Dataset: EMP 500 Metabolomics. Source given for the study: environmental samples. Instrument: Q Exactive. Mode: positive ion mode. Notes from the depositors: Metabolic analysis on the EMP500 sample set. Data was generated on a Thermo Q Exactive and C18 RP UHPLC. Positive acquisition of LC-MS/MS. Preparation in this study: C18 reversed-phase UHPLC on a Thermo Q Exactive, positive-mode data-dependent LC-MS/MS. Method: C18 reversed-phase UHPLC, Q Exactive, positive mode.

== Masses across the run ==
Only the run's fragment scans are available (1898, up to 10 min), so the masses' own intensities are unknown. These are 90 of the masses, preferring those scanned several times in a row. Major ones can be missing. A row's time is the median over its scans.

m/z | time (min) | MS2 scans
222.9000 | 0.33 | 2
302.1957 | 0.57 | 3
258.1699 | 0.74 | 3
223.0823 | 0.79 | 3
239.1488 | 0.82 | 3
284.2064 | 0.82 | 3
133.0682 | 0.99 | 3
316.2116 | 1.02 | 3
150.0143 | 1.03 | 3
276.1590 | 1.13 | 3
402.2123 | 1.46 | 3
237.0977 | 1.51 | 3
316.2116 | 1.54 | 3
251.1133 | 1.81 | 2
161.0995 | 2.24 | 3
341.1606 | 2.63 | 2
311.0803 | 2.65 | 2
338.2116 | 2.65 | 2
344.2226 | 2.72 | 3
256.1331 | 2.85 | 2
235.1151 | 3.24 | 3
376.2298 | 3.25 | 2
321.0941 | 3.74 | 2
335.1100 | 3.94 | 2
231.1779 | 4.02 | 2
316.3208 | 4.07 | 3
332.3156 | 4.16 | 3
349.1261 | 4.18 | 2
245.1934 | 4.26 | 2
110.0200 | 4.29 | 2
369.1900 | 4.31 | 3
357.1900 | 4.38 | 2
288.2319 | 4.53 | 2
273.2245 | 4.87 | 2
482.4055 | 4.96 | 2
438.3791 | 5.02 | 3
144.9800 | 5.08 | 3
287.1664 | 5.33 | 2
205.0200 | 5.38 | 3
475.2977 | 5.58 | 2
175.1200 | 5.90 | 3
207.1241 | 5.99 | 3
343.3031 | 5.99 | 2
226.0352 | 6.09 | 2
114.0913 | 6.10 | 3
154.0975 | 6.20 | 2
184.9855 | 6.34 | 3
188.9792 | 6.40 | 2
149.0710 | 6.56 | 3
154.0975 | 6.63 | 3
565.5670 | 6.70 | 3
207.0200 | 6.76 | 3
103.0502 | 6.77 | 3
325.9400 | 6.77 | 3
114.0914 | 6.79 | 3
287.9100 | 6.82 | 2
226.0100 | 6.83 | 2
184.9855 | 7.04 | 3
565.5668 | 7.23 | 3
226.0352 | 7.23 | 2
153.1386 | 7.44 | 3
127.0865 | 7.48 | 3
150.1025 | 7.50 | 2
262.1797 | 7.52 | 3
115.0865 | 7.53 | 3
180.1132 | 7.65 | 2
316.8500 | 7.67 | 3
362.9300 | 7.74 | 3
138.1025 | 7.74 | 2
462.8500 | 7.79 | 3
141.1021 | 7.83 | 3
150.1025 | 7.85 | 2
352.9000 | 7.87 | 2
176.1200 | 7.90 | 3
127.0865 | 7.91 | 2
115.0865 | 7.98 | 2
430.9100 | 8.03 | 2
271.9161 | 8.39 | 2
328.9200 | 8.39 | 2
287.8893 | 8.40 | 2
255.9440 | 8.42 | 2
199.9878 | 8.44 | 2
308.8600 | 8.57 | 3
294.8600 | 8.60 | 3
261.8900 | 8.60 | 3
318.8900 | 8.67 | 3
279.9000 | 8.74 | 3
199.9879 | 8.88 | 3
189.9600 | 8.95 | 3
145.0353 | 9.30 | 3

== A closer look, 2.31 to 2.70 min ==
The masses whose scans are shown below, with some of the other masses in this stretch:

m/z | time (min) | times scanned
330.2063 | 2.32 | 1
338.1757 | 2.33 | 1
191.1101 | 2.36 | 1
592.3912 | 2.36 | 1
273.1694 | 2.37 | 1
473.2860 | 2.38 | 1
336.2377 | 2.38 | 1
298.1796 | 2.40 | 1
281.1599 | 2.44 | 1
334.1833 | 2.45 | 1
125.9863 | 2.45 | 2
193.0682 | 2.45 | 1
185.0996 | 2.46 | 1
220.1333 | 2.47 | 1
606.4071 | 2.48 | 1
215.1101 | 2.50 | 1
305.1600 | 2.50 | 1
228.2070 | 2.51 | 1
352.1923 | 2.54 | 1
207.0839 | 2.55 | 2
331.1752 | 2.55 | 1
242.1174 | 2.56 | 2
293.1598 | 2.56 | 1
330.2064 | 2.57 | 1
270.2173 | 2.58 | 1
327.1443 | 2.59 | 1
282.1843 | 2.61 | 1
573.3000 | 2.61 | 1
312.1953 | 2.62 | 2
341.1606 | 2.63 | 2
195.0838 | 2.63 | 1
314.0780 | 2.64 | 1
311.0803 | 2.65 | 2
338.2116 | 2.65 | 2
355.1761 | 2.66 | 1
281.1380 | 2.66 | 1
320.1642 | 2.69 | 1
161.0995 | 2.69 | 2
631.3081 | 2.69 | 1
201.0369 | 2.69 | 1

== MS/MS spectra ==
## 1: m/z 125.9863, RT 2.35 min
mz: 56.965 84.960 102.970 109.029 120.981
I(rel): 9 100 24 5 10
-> Reads as calcium adduct ion (CaC3H4NO2+). Estimated probability 0.65.

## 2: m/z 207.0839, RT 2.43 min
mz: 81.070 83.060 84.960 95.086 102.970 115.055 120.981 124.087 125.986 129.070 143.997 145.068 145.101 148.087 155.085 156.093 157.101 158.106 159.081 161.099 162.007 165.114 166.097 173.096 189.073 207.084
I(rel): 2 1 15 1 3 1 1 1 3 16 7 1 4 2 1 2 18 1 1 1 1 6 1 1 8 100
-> C12H15OS+; most likely C12H14OS as [M+H]+. No structure assigned. Estimated probability 0.73.
Peak formulas, by exact mass:
- 81.070 C6H9+
- 95.086 C7H11+
- 115.055 C9H7+
- 129.070 C10H9+
- 145.101 C11H13+
- 155.085 C12H11+
- 156.093 C12H12+•
- 157.101 C12H13+
- 159.081 C11H11O+
- 173.096 C12H13O+
- 189.073 C12H13S+
- 207.084 precursor
Chance of each structure for C12H14OS [M+H]+:
- 4-methyl-2-phenyl-3,6-dihydro-2H-thiopyran 1-oxide, CC1=CCS(=O)C(c2ccccc2)C1 (8%)
- C=C(C)c1cc(C)cc2c1CS(=O)C2 (4%)
- not listed (88%)

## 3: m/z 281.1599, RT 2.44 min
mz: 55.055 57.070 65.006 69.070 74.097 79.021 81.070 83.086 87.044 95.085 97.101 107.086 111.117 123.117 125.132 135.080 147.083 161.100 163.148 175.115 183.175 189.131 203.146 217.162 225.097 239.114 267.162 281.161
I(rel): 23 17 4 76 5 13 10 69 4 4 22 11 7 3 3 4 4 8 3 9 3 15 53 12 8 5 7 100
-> Ion formula probably C12H25O7+. Another ion of the same compound would help confirm this. Estimated probability 0.87.
Peak formulas, by exact mass:
- 55.055 C4H7+
- 57.070 C4H9+
- 69.070 C5H9+
- 81.070 C6H9+
- 83.086 C6H11+
- 87.044 C4H7O2+
- 95.085 C7H11+
- 97.101 C7H13+
- 107.086 C8H11+
- 111.117 C8H15+
- 125.132 C9H17+
- 135.080 C9H11O+
- 225.097 C8H17O7+
- 239.114 C9H19O7+
- 281.161 precursor

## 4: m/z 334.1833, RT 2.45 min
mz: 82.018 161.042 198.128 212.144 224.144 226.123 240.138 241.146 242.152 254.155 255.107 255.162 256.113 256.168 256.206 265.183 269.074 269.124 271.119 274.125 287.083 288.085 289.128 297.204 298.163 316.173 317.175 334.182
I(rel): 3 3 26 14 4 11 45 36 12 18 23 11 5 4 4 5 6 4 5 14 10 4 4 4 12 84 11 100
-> Ion formula probably C19H28NO2S+. Estimated probability 0.54.
Peak formulas, by exact mass:
- 198.128 C14H16N+
- 212.144 C15H18N+
- 224.144 C16H18N+
- 226.123 C15H16NO+
- 240.138 C16H18NO+
- 241.146 C16H19NO+•
- 254.155 C17H20NO+
- 255.107 C16H17NS+•
- 255.162 C17H21NO+•
- 256.206 C18H26N+
- 274.125 C16H20NOS+
- 298.163 C19H24NS+
- 316.173 C19H26NOS+
- 334.182 precursor

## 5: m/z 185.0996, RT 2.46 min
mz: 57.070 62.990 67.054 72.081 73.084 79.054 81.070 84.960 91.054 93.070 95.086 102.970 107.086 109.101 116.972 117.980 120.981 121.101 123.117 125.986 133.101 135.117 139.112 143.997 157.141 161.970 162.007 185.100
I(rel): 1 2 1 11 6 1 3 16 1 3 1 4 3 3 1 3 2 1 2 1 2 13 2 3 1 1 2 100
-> Ion formula probably C10H17OS+.

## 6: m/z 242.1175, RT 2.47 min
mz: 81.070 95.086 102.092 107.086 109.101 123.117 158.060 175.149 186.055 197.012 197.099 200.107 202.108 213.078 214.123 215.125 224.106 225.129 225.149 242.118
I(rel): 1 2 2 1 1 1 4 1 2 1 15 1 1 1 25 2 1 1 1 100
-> C15H16NO2+; most likely C15H15NO2 as [M+H]+. No structure assigned. Estimated probability 0.81.
Peak formulas, by exact mass:
- 95.086 C7H11+
- 158.060 C10H8NO+
- 186.055 C11H8NO2+
- 214.123 C14H16NO+
- 242.118 precursor

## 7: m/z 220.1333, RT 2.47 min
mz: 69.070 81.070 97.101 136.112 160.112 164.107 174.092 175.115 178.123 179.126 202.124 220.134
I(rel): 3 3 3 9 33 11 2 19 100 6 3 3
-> C13H18NO2+; most likely C13H17NO2 as [M+H]+. No structure assigned. Estimated probability 0.96.
Peak formulas, by exact mass:
- 136.112 C9H14N+
- 160.112 C11H14N+
- 164.107 C10H14NO+
- 178.123 C11H16NO+
- 220.134 precursor

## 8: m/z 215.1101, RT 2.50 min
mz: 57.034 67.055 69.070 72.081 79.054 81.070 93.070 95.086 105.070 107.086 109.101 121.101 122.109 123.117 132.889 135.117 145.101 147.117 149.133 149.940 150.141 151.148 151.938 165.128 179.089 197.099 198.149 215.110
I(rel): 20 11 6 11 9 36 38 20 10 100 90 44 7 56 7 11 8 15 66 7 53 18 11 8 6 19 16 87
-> Ion formula C11H19O2S+; adduct and structure open. Estimated probability 0.99.
Peak formulas, by exact mass:
- 57.034 C3H5O+
- 67.055 C5H7+
- 69.070 C5H9+
- 79.054 C6H7+
- 81.070 C6H9+
- 93.070 C7H9+
- 95.086 C7H11+
- 105.070 C8H9+
- 107.086 C8H11+
- 109.101 C8H13+
- 121.101 C9H13+
- 123.117 C9H15+
- 135.117 C10H15+
- 145.101 C11H13+
- 147.117 C11H15+
- 149.133 C11H17+
- 151.148 C11H19+
- 165.128 C11H17O+
- 179.089 C11H15S+
- 197.099 C11H17OS+
- 215.110 precursor

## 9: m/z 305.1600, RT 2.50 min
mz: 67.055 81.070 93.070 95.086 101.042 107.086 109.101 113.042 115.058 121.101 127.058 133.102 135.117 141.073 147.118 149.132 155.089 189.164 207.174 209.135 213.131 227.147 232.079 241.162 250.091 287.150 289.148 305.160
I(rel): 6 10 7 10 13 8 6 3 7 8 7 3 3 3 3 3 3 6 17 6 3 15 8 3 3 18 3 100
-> Ion formula probably C14H25O7+. Another ion of the same compound would help confirm this.

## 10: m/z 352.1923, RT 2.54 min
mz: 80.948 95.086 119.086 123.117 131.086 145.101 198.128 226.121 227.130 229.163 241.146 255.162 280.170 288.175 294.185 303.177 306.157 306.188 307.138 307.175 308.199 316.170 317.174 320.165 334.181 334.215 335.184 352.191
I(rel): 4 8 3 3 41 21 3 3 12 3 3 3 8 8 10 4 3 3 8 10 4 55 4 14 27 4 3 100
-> Mass differences fit CH2O2 + H2O to 288.175. Formula candidates: C22H26NO3+ 0.83. If right, neutral C22H25NO3, [M+H]+. Under C22H26NO3+: assigned ions: 334.181 C22H24NO2+, 320.165 C21H22NO2+, 316.170 C22H22NO+, 294.185 C20H24NO+, 288.175 C21H22N+, 280.170 C19H22NO+, 198.128 C14H16N+, 145.101 C11H13+, 131.086 C10H11+, 123.117 C9H15+, 119.086 C9H11+, 95.086 C7H11+. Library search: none.

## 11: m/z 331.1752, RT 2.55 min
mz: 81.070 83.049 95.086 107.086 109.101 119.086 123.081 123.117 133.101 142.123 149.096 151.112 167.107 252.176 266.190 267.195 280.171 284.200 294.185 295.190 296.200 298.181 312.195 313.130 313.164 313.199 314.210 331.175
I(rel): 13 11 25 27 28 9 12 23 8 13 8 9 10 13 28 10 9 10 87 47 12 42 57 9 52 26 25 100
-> Ion formula probably C16H27O7+.

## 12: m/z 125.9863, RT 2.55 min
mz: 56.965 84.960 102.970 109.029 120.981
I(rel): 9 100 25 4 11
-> Reads as calcium adduct ion (CaC3H4NO2+). Estimated probability 0.65.

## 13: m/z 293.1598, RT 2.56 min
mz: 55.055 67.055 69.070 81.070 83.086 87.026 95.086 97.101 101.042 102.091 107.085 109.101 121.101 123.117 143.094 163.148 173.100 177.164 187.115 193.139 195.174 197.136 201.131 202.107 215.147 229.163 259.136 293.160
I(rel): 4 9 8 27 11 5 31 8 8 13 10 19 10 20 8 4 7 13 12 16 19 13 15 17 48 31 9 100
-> Ion formula C13H25O7+; adduct and structure open. Another ion of the same compound would help confirm this.

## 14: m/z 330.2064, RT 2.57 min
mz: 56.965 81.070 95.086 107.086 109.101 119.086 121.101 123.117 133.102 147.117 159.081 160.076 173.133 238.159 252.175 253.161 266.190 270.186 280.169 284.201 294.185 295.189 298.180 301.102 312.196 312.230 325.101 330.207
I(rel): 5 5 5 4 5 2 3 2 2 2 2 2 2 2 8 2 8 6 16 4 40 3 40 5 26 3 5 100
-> C20H28NO3+; most likely C20H27NO3 as [M+H]+. No structure assigned. Estimated probability 0.77.
Peak formulas, by exact mass:
- 81.070 C6H9+
- 95.086 C7H11+
- 107.086 C8H11+
- 109.101 C8H13+
- 119.086 C9H11+
- 121.101 C9H13+
- 123.117 C9H15+
- 133.102 C10H13+
- 147.117 C11H15+
- 160.076 C10H10NO+
- 252.175 C18H22N+
- 266.190 C19H24N+
- 270.186 C18H24NO+
- 280.169 C19H22NO+
- 284.201 C19H26NO+
- 294.185 C20H24NO+
- 298.180 C19H24NO2+
- 312.196 C20H26NO2+
- 330.207 precursor

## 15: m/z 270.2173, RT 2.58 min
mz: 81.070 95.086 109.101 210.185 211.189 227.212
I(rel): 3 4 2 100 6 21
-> C14H28N3O2+; most likely C14H27N3O2 as [M+H]+. No structure assigned. Estimated probability 0.90.
Peak formulas, by exact mass:
- 210.185 C13H24NO+
- 227.212 C13H27N2O+

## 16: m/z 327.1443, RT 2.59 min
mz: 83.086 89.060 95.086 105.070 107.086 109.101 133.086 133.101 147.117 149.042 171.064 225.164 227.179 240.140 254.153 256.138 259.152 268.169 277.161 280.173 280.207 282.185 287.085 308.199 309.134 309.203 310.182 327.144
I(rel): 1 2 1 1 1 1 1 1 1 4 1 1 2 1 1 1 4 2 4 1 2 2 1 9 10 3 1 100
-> Ion formula probably C16H23O7+. The call may need more than this one scan.

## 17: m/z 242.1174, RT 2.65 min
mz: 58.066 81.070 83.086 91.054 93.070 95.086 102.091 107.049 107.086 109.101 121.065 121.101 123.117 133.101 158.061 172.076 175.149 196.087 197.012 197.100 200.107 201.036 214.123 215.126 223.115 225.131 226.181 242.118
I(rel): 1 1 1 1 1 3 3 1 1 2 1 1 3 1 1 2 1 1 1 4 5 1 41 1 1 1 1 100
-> C15H16NO2+; most likely C15H15NO2 as [M+H]+. No structure assigned. Estimated probability 0.80.
Peak formulas, by exact mass:
- 95.086 C7H11+
- 200.107 C13H14NO+
- 214.123 C14H16NO+
- 242.118 precursor

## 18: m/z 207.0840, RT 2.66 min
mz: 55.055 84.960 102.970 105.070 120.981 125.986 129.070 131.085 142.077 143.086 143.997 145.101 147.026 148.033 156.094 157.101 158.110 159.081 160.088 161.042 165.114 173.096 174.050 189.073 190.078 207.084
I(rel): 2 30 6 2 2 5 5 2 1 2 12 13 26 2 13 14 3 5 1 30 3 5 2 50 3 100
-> Ion formula C12H15OS+; adduct and structure open. Estimated probability 0.98.
Peak formulas, by exact mass:
- 129.070 C10H9+
- 131.085 C10H11+
- 143.086 C11H11+
- 145.101 C11H13+
- 147.026 C9H7S+
- 156.094 C12H12+•
- 157.101 C12H13+
- 159.081 C11H11O+
- 161.042 C10H9S+
- 173.096 C12H13O+
- 189.073 C12H13S+
- 207.084 precursor

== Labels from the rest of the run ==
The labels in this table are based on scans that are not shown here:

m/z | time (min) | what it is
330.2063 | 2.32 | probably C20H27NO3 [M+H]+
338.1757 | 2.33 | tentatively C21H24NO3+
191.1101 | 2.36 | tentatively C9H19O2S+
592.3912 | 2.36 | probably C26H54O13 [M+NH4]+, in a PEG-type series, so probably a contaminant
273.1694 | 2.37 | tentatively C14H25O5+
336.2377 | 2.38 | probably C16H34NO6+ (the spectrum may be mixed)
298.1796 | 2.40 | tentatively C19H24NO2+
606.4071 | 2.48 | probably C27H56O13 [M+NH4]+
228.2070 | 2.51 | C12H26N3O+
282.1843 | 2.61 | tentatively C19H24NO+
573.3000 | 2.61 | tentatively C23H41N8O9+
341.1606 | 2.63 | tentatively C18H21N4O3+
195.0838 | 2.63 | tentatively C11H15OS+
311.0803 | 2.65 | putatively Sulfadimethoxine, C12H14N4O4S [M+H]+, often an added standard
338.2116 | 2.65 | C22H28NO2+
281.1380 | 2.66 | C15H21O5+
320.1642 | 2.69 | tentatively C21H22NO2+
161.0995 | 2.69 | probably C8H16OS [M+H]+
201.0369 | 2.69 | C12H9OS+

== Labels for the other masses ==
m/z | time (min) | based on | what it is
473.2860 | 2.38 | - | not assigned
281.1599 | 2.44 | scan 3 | tentatively C12H25O7+
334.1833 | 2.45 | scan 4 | tentatively C19H28NO2S+
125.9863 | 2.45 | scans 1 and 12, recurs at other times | probably a calcium adduct ion (perhaps background, or a peak's tail)
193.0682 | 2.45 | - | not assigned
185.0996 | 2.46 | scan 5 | tentatively C10H17OS+
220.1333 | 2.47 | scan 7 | probably C13H17NO2 [M+H]+
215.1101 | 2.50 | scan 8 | C11H19O2S+
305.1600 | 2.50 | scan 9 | tentatively C14H25O7+
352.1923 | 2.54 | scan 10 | not assigned
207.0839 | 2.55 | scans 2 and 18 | probably C12H14OS [M+H]+
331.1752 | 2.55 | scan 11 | tentatively C16H27O7+
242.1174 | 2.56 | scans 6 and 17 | probably C15H15NO2 [M+H]+
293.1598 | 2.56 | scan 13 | probably C13H25O7+
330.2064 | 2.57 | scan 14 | probably C20H27NO3 [M+H]+
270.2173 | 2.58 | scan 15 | probably C14H27N3O2 [M+H]+
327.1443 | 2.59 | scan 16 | tentatively C16H23O7+
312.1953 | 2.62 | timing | probably [M+H-H2O]+ of the molecule that gives 330.2064 (C20H27NO3)
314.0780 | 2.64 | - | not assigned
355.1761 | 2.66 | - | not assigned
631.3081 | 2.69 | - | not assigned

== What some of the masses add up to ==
- At 2.57 min, 2 masses probably come from one molecule, C20H27NO3: 330.2064 [M+H]+ and 312.1953 [M+H-H2O]+.